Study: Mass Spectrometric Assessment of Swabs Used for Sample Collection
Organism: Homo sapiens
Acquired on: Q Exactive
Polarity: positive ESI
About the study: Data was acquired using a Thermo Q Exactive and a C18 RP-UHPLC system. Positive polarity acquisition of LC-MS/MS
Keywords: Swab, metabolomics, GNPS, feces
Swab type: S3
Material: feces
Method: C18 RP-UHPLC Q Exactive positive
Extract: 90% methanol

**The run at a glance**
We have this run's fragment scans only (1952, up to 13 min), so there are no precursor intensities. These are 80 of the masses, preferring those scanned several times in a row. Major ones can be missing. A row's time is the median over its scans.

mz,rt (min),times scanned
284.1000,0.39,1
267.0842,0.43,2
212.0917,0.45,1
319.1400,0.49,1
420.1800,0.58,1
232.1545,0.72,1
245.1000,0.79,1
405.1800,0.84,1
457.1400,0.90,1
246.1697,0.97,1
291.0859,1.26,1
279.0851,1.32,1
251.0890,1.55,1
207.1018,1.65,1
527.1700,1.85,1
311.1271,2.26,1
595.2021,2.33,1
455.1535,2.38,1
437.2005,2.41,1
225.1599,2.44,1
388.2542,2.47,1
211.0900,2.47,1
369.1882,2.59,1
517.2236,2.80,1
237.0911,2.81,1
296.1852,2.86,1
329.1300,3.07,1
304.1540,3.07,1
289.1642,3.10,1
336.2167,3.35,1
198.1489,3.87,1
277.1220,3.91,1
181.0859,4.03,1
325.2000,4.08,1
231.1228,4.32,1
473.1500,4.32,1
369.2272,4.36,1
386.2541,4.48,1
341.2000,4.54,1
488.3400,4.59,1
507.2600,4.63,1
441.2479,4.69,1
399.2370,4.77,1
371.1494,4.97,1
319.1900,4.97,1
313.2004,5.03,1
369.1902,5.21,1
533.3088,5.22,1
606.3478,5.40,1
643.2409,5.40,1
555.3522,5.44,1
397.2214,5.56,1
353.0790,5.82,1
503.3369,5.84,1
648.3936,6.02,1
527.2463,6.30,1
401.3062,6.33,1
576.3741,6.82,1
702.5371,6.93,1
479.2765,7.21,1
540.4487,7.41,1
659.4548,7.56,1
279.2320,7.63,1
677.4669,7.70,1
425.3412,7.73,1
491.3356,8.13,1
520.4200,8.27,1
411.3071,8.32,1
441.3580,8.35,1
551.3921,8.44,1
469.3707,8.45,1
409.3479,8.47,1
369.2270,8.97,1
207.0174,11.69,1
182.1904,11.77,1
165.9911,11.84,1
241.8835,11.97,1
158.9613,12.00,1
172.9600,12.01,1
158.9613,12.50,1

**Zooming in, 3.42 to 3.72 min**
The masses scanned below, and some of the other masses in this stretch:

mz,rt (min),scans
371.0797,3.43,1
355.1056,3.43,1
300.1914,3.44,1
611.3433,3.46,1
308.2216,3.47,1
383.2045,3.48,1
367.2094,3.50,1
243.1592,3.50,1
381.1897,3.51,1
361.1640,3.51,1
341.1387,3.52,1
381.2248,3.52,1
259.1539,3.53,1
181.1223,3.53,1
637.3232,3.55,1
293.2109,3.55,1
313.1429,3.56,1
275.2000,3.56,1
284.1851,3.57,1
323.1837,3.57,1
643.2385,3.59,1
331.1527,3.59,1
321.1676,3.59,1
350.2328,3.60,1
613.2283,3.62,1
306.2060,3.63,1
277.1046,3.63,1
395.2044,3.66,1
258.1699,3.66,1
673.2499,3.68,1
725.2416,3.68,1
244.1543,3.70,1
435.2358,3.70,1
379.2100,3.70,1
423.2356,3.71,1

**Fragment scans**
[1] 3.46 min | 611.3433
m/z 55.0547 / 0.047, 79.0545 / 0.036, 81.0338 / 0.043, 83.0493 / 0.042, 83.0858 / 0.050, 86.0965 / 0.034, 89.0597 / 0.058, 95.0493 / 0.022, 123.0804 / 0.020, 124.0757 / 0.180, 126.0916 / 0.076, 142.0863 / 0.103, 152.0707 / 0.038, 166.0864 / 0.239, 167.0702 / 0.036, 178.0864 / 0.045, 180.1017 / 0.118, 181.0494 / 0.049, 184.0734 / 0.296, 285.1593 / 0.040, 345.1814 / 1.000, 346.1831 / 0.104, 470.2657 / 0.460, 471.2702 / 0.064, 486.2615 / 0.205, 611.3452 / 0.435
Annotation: Likely formula C33H46N4O7 ([M+H]+, ion C33H47N4O7+). Confidence 0.85. Class: Tetrapyrroles and derivatives.
Peaks: 55.0547 C4H7+; 81.0338 C5H5O+; 83.0493 C5H7O+; 83.0858 C6H11+; 124.0757 C7H10NO+; 126.0916 C7H12NO+; 142.0863 C7H12NO2+; 166.0864 C9H12NO2+; 178.0864 C10H12NO2+; 180.1017 C10H14NO2+; 181.0494 C9H9O4+; 345.1814 C19H25N2O4+; 470.2657 C26H36N3O5+ (C7H11NO2 lost); 486.2615 C26H36N3O6+ (C7H11NO lost); 611.3452 C33H47N4O7+ precursor
Chance of each structure for C33H46N4O7 [M+H]+: 0.09 CCC1C(C=C2NC(Cc3[nH]c(CC4NC(=O)C(C(C)O)=C4C)c(C)c3CCC(=O)O)=C(CCC(=O)O)C2C)NC(=O)C1C; 0.07 CCC1C(CC2=NC(Cc3[nH]c(CC4NC(=O)C(CCO)=C4C)c(C)c3CCC(=O)O)C(CCC(=O)O)=C2C)NC(=O)C1C (in silico); 0.04 CCC1=C(C)C(Cc2[nH]c(Cc3[nH]c(CC4NC(=O)C(C)C4CCO)c(C)c3CCC(=O)O)c(CCC(=O)O)c2C)NC1=O (in silico); 0.80 other

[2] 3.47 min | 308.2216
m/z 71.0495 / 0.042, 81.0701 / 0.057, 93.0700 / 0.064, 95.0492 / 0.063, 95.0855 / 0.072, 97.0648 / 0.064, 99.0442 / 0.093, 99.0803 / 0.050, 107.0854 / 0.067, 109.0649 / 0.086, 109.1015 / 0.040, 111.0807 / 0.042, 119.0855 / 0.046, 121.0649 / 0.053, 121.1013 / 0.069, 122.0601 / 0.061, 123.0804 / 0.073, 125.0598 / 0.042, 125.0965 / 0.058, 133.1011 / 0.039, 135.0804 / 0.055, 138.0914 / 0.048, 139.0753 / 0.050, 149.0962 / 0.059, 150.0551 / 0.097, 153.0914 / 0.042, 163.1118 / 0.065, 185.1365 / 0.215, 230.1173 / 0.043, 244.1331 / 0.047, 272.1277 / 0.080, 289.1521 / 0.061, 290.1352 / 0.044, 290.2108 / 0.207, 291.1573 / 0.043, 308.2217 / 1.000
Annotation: Best ion formula, uncertain: C18H30NO3+. Confidence 0.85.
Peaks: 71.0495 C4H7O+; 81.0701 C6H9+; 93.0700 C7H9+; 95.0492 C6H7O+; 95.0855 C7H11+; 97.0648 C6H9O+; 99.0442 C5H7O2+; 99.0803 C6H11O+; 107.0854 C8H11+; 109.0649 C7H9O+ (C11H21NO2 lost); 109.1015 C8H13+ (C10H17NO3 lost); 111.0807 C7H11O+ (C11H19NO2 lost); 119.0855 C9H11+ (C9H19NO3 lost); 121.0649 C8H9O+ (C10H21NO2 lost); 122.0601 C7H8NO+ (C11H22O2 lost); 123.0804 C8H11O+ (C10H19NO2 lost); 125.0598 C7H9O2+ (C11H21NO lost); 135.0804 C9H11O+ (C9H19NO2 lost); 138.0914 C8H12NO+ (C10H18O2 lost); 139.0753 C8H11O2+ (C10H19NO lost); 149.0962 C10H13O+ (C8H17NO2 lost); 150.0551 C8H8NO2+ (C10H22O lost); 153.0914 C9H13O2+ (C9H17NO lost); 163.1118 C11H15O+ (C7H15NO2 lost); 290.2108 C18H28NO2+ (H2O lost); 308.2217 C18H30NO3+ precursor

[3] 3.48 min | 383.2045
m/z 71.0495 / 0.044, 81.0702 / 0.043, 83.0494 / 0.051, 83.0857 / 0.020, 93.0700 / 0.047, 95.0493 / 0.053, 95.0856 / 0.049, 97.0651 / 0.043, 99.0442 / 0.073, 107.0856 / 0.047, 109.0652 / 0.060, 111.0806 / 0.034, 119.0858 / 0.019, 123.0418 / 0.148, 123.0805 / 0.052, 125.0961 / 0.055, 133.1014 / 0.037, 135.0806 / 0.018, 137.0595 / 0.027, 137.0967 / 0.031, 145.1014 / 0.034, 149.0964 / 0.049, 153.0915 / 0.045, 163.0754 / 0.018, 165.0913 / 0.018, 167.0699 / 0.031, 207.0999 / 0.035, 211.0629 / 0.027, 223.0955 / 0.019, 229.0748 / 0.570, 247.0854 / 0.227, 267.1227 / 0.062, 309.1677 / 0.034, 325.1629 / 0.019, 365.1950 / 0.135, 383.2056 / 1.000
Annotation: Best ion formula, uncertain: C18H32NaO7+. The call may need more than this one scan.

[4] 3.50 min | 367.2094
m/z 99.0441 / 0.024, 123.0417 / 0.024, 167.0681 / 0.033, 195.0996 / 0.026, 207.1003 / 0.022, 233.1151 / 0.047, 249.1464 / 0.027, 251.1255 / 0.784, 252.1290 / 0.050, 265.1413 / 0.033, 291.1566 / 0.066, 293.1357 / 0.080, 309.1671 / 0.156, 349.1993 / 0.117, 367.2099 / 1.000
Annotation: Likely formula C18H32O6 ([M+Na]+, ion C18H32NaO6+). Confidence 0.88.
Peaks: 167.0681 C7H12NaO3+; 233.1151 C12H18NaO3+ (C6H14O3 lost); 251.1255 C12H20NaO4+ (C6H12O2 lost); 265.1413 C13H22NaO4+ (C5H10O2 lost); 291.1566 C15H24NaO4+ (C3H8O2 lost); 293.1357 C14H22NaO5+ (C4H10O lost); 309.1671 C15H26NaO5+ (C3H6O lost); 349.1993 C18H30NaO5+ (H2O lost); 367.2099 C18H32NaO6+ precursor

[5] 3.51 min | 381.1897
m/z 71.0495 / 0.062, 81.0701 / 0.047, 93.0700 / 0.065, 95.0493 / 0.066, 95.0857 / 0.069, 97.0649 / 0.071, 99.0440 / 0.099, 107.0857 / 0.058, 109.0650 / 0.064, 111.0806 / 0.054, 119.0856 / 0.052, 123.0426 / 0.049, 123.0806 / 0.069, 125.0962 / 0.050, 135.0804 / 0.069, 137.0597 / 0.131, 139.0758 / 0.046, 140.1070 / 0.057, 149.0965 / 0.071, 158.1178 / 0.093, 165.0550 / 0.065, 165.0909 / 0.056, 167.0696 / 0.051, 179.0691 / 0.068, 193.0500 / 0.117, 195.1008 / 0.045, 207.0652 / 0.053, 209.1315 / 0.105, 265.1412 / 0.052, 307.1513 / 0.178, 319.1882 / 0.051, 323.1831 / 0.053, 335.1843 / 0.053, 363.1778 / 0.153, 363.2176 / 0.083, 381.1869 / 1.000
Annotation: Precursor loses CH2O2 to 335.1843. Low-mass fragments fit 158.1178 C8H16NO2+, 149.0965 C10H13O+, 140.1070 C8H14NO+, 139.0758 C8H11O2+, 135.0804 C9H11O+, 123.0806 C8H11O+, 119.0856 C9H11+, 111.0806 C7H11O+, 109.0650 C7H9O+, 107.0857 C8H11+, 99.0440 C5H7O2+, 97.0649 C6H9O+, 95.0857 C7H11+, 95.0493 C6H7O+, 93.0700 C7H9+, 81.0701 C6H9+, 71.0495 C4H7O+.

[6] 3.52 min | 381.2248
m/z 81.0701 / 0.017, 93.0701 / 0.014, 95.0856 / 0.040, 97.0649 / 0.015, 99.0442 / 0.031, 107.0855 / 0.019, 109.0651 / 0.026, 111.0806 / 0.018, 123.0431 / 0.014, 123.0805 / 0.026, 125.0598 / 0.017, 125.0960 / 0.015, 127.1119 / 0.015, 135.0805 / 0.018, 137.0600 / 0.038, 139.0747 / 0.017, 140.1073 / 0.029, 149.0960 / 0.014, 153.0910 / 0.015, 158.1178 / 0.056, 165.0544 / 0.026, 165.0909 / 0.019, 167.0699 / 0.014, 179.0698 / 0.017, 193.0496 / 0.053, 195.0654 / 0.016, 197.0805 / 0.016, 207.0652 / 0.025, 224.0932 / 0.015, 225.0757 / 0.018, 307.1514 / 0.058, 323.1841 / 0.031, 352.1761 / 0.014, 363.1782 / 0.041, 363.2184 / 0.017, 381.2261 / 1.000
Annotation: Low-mass fragments fit 158.1178 C8H16NO2+, 149.0960 C10H13O+, 140.1073 C8H14NO+, 135.0805 C9H11O+, 127.1119 C8H15O+, 125.0598 C7H9O2+, 123.0805 C8H11O+, 111.0806 C7H11O+, 109.0651 C7H9O+, 107.0855 C8H11+, 99.0442 C5H7O2+, 97.0649 C6H9O+, 95.0856 C7H11+, 93.0701 C7H9+, 81.0701 C6H9+.

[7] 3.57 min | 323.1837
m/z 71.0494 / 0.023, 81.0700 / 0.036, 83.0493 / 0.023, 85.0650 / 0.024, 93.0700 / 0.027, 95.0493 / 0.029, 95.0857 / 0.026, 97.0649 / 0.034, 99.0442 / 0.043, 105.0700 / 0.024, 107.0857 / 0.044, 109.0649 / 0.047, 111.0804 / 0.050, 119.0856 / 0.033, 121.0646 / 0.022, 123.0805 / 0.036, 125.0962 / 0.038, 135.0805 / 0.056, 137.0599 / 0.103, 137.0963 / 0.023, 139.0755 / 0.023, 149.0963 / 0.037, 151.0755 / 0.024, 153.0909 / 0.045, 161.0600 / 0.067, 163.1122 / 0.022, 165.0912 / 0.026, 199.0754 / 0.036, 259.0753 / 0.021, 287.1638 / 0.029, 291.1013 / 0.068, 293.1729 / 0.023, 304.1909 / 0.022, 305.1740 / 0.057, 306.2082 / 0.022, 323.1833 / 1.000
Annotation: Precursor loses H2O to 305.1740, CH2O to 293.1729, 2 H2O to 287.1638. Low-mass fragments fit 149.0963 C10H13O+, 137.0963 C9H13O+, 135.0805 C9H11O+, 123.0805 C8H11O+, 119.0856 C9H11+, 111.0804 C7H11O+, 109.0649 C7H9O+, 107.0857 C8H11+, 105.0700 C8H9+, 99.0442 C5H7O2+, 97.0649 C6H9O+, 95.0857 C7H11+, 95.0493 C6H7O+, 93.0700 C7H9+, 85.0650 C5H9O+, 83.0493 C5H7O+, 81.0700 C6H9+, 71.0494 C4H7O+.

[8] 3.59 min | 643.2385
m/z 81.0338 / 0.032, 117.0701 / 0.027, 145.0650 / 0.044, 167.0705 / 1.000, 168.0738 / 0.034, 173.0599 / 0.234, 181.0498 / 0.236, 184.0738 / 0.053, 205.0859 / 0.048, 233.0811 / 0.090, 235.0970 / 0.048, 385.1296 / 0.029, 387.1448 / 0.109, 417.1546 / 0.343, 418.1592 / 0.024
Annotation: Likely formula C33H38O13 ([M+H]+, ion C33H39O13+). Confidence 0.81. Class: Furanoid lignans.
Peaks: 145.0650 C10H9O+; 167.0705 C9H11O3+; 173.0599 C11H9O2+; 181.0498 C9H9O4+; 205.0859 C12H13O3+; 233.0811 C13H13O4+; 235.0970 C13H15O4+; 387.1448 C21H23O7+; 417.1546 C22H25O8+

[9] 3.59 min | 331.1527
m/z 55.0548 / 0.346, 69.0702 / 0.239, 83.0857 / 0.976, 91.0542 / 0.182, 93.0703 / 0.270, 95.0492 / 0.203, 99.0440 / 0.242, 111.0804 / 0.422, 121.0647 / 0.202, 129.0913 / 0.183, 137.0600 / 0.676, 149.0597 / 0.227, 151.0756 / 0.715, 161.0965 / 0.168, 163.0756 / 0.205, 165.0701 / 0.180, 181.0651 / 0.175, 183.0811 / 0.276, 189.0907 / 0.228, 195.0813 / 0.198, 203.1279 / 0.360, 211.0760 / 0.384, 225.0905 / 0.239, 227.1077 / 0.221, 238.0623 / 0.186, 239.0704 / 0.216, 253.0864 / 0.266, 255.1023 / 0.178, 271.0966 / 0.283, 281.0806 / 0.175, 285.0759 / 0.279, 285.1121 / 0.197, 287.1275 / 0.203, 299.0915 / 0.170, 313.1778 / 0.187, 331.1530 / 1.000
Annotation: Likely formula C19H22O5 ([M+H]+, ion C19H23O5+). Confidence 0.73.
Peaks: 55.0548 C4H7+; 69.0702 C5H9+; 83.0857 C6H11+; 91.0542 C7H7+; 93.0703 C7H9+; 95.0492 C6H7O+; 99.0440 C5H7O2+; 111.0804 C7H11O+; 121.0647 C8H9O+; 129.0913 C7H13O2+; 137.0600 C8H9O2+ (C11H14O3 lost); 149.0597 C9H9O2+ (C10H14O3 lost); 151.0756 C9H11O2+ (C10H12O3 lost); 161.0965 C11H13O+ (C8H10O4 lost); 163.0756 C10H11O2+ (C9H12O3 lost); 165.0701 C13H9+ (C6H14O5 lost); 181.0651 C13H9O+ (C6H14O4 lost); 183.0811 C13H11O+ (C6H12O4 lost); 189.0907 C12H13O2+ (C7H10O3 lost); 195.0813 C14H11O+ (C5H12O4 lost); 211.0760 C14H11O2+ (C5H12O3 lost); 225.0905 C15H13O2+ (C4H10O3 lost); 227.1077 C15H15O2+ (C4H8O3 lost); 253.0864 C16H13O3+; 255.1023 C16H15O3+ (C3H8O2 lost); 271.0966 C16H15O4+ (C3H8O lost); 285.1121 C17H17O4+ (C2H6O lost); 287.1275 C17H19O4+ (C2H4O lost); 331.1530 C19H23O5+ precursor

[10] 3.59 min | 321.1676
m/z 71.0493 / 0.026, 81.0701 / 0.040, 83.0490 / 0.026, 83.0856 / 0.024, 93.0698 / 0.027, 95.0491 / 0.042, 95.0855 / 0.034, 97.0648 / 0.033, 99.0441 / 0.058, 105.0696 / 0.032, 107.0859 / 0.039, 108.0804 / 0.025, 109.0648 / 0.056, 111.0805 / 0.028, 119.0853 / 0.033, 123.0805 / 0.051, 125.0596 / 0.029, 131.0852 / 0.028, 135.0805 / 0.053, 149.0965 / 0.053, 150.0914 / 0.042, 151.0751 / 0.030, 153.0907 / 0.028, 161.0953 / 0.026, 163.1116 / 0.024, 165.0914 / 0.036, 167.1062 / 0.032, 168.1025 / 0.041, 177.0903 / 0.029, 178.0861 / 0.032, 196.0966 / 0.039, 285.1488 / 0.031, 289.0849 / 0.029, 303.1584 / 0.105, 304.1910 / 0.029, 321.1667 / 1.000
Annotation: Precursor loses H2O to 303.1584. Low-mass fragments fit 168.1025 C9H14NO2+, 165.0914 C10H13O2+, 163.1116 C11H15O+, 150.0914 C9H12NO+, 149.0965 C10H13O+, 135.0805 C9H11O+, 131.0852 C10H11+, 125.0596 C7H9O2+, 123.0805 C8H11O+, 119.0853 C9H11+, 111.0805 C7H11O+, 109.0648 C7H9O+, 108.0804 C7H10N+, 107.0859 C8H11+, 105.0696 C8H9+, 99.0441 C5H7O2+, 97.0648 C6H9O+, 95.0855 C7H11+, 95.0491 C6H7O+, 93.0698 C7H9+, 83.0856 C6H11+, 83.0490 C5H7O+, 81.0701 C6H9+, 71.0493 C4H7O+.

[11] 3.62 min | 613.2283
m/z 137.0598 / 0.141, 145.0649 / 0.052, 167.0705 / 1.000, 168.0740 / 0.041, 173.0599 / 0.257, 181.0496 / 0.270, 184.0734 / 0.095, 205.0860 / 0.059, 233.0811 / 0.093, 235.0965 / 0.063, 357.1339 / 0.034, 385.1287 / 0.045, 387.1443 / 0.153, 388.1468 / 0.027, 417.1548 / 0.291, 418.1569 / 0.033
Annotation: Best ion formula, uncertain: C32H37O12+. Confidence 0.82. Class: Furanoid lignans.
Peaks: 137.0598 C8H9O2+; 145.0649 C10H9O+; 167.0705 C9H11O3+; 173.0599 C11H9O2+; 181.0496 C9H9O4+; 205.0860 C12H13O3+; 233.0811 C13H13O4+; 235.0965 C13H15O4+; 385.1287 C21H21O7+; 387.1443 C21H23O7+; 417.1548 C22H25O8+ (C10H12O4 lost)

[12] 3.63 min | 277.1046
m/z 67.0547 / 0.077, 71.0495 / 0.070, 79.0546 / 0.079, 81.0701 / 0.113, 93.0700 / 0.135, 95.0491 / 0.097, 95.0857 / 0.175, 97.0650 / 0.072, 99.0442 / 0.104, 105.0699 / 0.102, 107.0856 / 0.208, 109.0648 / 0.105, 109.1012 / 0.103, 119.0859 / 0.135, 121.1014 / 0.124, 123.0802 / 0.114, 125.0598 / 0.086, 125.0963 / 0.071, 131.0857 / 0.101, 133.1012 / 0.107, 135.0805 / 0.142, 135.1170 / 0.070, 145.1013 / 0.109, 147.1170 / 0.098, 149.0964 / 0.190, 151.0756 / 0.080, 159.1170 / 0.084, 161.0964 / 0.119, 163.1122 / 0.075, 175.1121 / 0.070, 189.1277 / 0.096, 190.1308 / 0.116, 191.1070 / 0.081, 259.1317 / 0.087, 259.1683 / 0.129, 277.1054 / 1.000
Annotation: Likely formula C13H18O5 ([M+Na]+, ion C13H18NaO5+). Confidence 0.90.
Peaks: 67.0547 C5H7+; 71.0495 C4H7O+; 79.0546 C6H7+ (C7H11NaO5 lost); 81.0701 C6H9+ (C7H9NaO5 lost); 93.0700 C7H9+ (C6H9NaO5 lost); 95.0491 C6H7O+ (C7H11NaO4 lost); 95.0857 C7H11+ (C6H7NaO5 lost); 97.0650 C6H9O+ (C7H9NaO4 lost); 99.0442 C5H7O2+ (C8H11NaO3 lost); 105.0699 C8H9+ (C5H9NaO5 lost); 107.0856 C8H11+ (C5H7NaO5 lost); 109.0648 C7H9O+ (C6H9NaO4 lost); 109.1012 C8H13+ (C5H5NaO5 lost); 119.0859 C9H11+ (C4H7NaO5 lost); 123.0802 C8H11O+ (C5H7NaO4 lost); 125.0598 C7H9O2+ (C6H9NaO3 lost); 131.0857 C10H11+ (C3H7NaO5 lost); 135.0805 C9H11O+ (C4H7NaO4 lost); 135.1170 C10H15+ (C3H3NaO5 lost); 145.1013 C11H13+ (C2H5NaO5 lost); 147.1170 C11H15+ (C2H3NaO5 lost); 149.0964 C10H13O+ (C3H5NaO4 lost); 151.0756 C9H11O2+ (C4H7NaO3 lost); 159.1170 C12H15+ (CH3NaO5 lost); 161.0964 C11H13O+ (C2H5NaO4 lost); 163.1122 C11H15O+ (C2H3NaO4 lost); 175.1121 C12H15O+ (CH3NaO4 lost); 191.1070 C12H15O2+ (CH3NaO3 lost); 277.1054 C13H18NaO5+ precursor

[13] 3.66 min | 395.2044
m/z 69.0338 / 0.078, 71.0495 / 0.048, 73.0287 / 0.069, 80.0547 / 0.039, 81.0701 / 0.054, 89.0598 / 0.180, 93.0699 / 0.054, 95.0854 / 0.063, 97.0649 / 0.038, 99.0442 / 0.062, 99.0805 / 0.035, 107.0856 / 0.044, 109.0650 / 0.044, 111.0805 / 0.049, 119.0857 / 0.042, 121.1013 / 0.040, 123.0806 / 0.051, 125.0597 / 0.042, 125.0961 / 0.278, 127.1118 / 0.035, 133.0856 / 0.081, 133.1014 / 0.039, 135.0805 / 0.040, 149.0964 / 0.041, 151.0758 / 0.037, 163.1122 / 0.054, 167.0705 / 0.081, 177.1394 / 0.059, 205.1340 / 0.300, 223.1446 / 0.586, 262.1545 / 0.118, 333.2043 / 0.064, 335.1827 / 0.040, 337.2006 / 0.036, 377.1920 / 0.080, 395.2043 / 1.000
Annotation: Low-mass fragments fit 163.1122 C11H15O+, 151.0758 C9H11O2+, 149.0964 C10H13O+, 135.0805 C9H11O+, 127.1118 C8H15O+, 125.0597 C7H9O2+, 123.0806 C8H11O+, 119.0857 C9H11+, 111.0805 C7H11O+, 109.0650 C7H9O+, 107.0856 C8H11+, 99.0805 C6H11O+, 99.0442 C5H7O2+, 97.0649 C6H9O+, 95.0854 C7H11+, 93.0699 C7H9+, 89.0598 C4H9O2+, 81.0701 C6H9+, 73.0287 C3H5O2+, 71.0495 C4H7O+, 69.0338 C4H5O+. Possible markers: 89.0598 (polyethylene glycol unit).

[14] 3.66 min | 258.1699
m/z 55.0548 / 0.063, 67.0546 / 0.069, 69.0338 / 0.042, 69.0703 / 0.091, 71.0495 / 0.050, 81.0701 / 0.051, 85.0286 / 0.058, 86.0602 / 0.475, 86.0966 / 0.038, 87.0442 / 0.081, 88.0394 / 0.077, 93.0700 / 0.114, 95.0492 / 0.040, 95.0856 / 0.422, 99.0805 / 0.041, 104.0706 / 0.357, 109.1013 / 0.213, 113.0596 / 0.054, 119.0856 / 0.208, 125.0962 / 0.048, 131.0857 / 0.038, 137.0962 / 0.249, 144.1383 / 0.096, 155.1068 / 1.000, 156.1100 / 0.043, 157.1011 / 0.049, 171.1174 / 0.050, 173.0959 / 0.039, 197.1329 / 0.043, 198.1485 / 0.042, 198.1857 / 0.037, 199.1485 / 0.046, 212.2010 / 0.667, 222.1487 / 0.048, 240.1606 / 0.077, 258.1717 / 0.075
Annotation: Likely formula C13H23NO4 ([M+H]+, ion C13H24NO4+). Confidence 0.86.
Peaks: 55.0548 C4H7+; 67.0546 C5H7+ (C8H17NO4 lost); 69.0338 C4H5O+ (C9H19NO3 lost); 69.0703 C5H9+ (C8H15NO4 lost); 71.0495 C4H7O+ (C9H17NO3 lost); 81.0701 C6H9+ (C7H15NO4 lost); 85.0286 C4H5O2+ (C9H19NO2 lost); 86.0602 C4H8NO+ (C9H16O3 lost); 87.0442 C4H7O2+ (C9H17NO2 lost); 88.0394 C3H6NO2+ (C10H18O2 lost); 93.0700 C7H9+ (C6H15NO4 lost); 95.0856 C7H11+ (C6H13NO4 lost); 99.0805 C6H11O+ (C7H13NO3 lost); 104.0706 C4H10NO2+ (C9H14O2 lost); 109.1013 C8H13+ (C5H11NO4 lost); 113.0596 C6H9O2+ (C7H15NO2 lost); 119.0856 C9H11+; 137.0962 C9H13O+ (C4H11NO3 lost); 144.1383 C8H18NO+ (C5H6O3 lost); 155.1068 C9H15O2+ (C4H9NO2 lost); 157.1011 C12H13+; 198.1485 C11H20NO2+ (C2H4O2 lost); 222.1487 C13H20NO2+ (2 H2O lost); 240.1606 C13H22NO3+ (H2O lost); 258.1717 C13H24NO4+ precursor

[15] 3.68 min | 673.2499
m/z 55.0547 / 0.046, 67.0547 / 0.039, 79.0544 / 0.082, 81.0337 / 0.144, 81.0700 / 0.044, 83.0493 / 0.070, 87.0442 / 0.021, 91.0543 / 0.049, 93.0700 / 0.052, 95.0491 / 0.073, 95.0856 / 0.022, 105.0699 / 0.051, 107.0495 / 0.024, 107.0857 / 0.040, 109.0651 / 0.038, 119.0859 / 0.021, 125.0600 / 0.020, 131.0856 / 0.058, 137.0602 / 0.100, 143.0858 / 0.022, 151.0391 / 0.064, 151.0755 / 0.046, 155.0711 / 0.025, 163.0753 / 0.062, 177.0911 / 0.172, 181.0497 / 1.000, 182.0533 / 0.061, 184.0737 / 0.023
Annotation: Best ion formula, uncertain: C34H41O14+. Confidence 0.51.
Peaks: 55.0547 C4H7+; 79.0544 C6H7+; 81.0337 C5H5O+; 81.0700 C6H9+; 83.0493 C5H7O+; 91.0543 C7H7+; 93.0700 C7H9+; 95.0491 C6H7O+; 105.0699 C8H9+; 107.0857 C8H11+; 131.0856 C10H11+; 137.0602 C8H9O2+; 151.0391 C8H7O3+; 151.0755 C9H11O2+; 163.0753 C10H11O2+; 177.0911 C11H13O2+; 181.0497 C9H9O4+

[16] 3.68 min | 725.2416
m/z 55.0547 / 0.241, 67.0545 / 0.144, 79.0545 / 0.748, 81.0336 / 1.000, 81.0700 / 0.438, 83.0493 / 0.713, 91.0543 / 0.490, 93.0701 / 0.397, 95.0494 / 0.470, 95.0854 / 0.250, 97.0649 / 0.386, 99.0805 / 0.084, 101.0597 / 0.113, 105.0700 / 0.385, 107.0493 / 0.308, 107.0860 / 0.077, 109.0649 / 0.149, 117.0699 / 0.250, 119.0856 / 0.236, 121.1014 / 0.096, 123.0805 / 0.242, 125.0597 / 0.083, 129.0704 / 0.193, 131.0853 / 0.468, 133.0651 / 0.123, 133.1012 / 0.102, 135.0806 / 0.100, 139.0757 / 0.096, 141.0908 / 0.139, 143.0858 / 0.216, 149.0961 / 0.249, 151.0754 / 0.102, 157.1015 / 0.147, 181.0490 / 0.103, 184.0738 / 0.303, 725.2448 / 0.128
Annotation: Low-mass fragments fit 157.1015 C12H13+, 149.0961 C10H13O+, 143.0858 C11H11+, 139.0757 C8H11O2+, 135.0806 C9H11O+, 131.0853 C10H11+, 129.0704 C10H9+, 125.0597 C7H9O2+, 123.0805 C8H11O+, 119.0856 C9H11+, 117.0699 C9H9+, 109.0649 C7H9O+, 107.0860 C8H11+, 107.0493 C7H7O+, 105.0700 C8H9+, 101.0597 C5H9O2+, 99.0805 C6H11O+, 97.0649 C6H9O+, 95.0854 C7H11+, 95.0494 C6H7O+, 93.0701 C7H9+, 91.0543 C7H7+, 83.0493 C5H7O+, 81.0700 C6H9+, 81.0336 C5H5O+, 79.0545 C6H7+, 67.0545 C5H7+, 55.0547 C4H7+. Possible markers: 91.0543 (benzyl or tropylium). Candidate ion formulas, none certain: C35H42NaO15+ 0.17; C37H41O15+ 0.16.

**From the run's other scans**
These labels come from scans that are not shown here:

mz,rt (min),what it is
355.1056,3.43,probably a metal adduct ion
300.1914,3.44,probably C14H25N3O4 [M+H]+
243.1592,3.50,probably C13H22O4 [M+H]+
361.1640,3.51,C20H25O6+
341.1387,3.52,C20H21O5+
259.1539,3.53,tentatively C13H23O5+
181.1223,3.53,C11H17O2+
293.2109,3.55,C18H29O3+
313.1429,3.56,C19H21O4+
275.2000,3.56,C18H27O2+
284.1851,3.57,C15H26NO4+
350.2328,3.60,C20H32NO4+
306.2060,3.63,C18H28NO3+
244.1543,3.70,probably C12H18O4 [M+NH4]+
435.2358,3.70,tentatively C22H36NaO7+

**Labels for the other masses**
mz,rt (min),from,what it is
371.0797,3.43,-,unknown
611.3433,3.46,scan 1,probably C33H46N4O7 [M+H]+
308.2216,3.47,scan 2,tentatively C18H30NO3+
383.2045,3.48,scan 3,tentatively C18H32NaO7+
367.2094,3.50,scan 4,probably C18H32O6 [M+Na]+
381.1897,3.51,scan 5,unknown
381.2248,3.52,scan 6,unknown
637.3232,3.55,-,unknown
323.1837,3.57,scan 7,unknown
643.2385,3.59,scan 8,probably C33H38O13 [M+H]+
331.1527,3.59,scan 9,probably C19H22O5 [M+H]+
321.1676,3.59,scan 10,unknown
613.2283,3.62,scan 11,tentatively C32H37O12+
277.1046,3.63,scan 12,probably C13H18O5 [M+Na]+
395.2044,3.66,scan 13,unknown
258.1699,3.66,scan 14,probably C13H23NO4 [M+H]+
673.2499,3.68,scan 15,tentatively C34H41O14+
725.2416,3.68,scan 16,unknown
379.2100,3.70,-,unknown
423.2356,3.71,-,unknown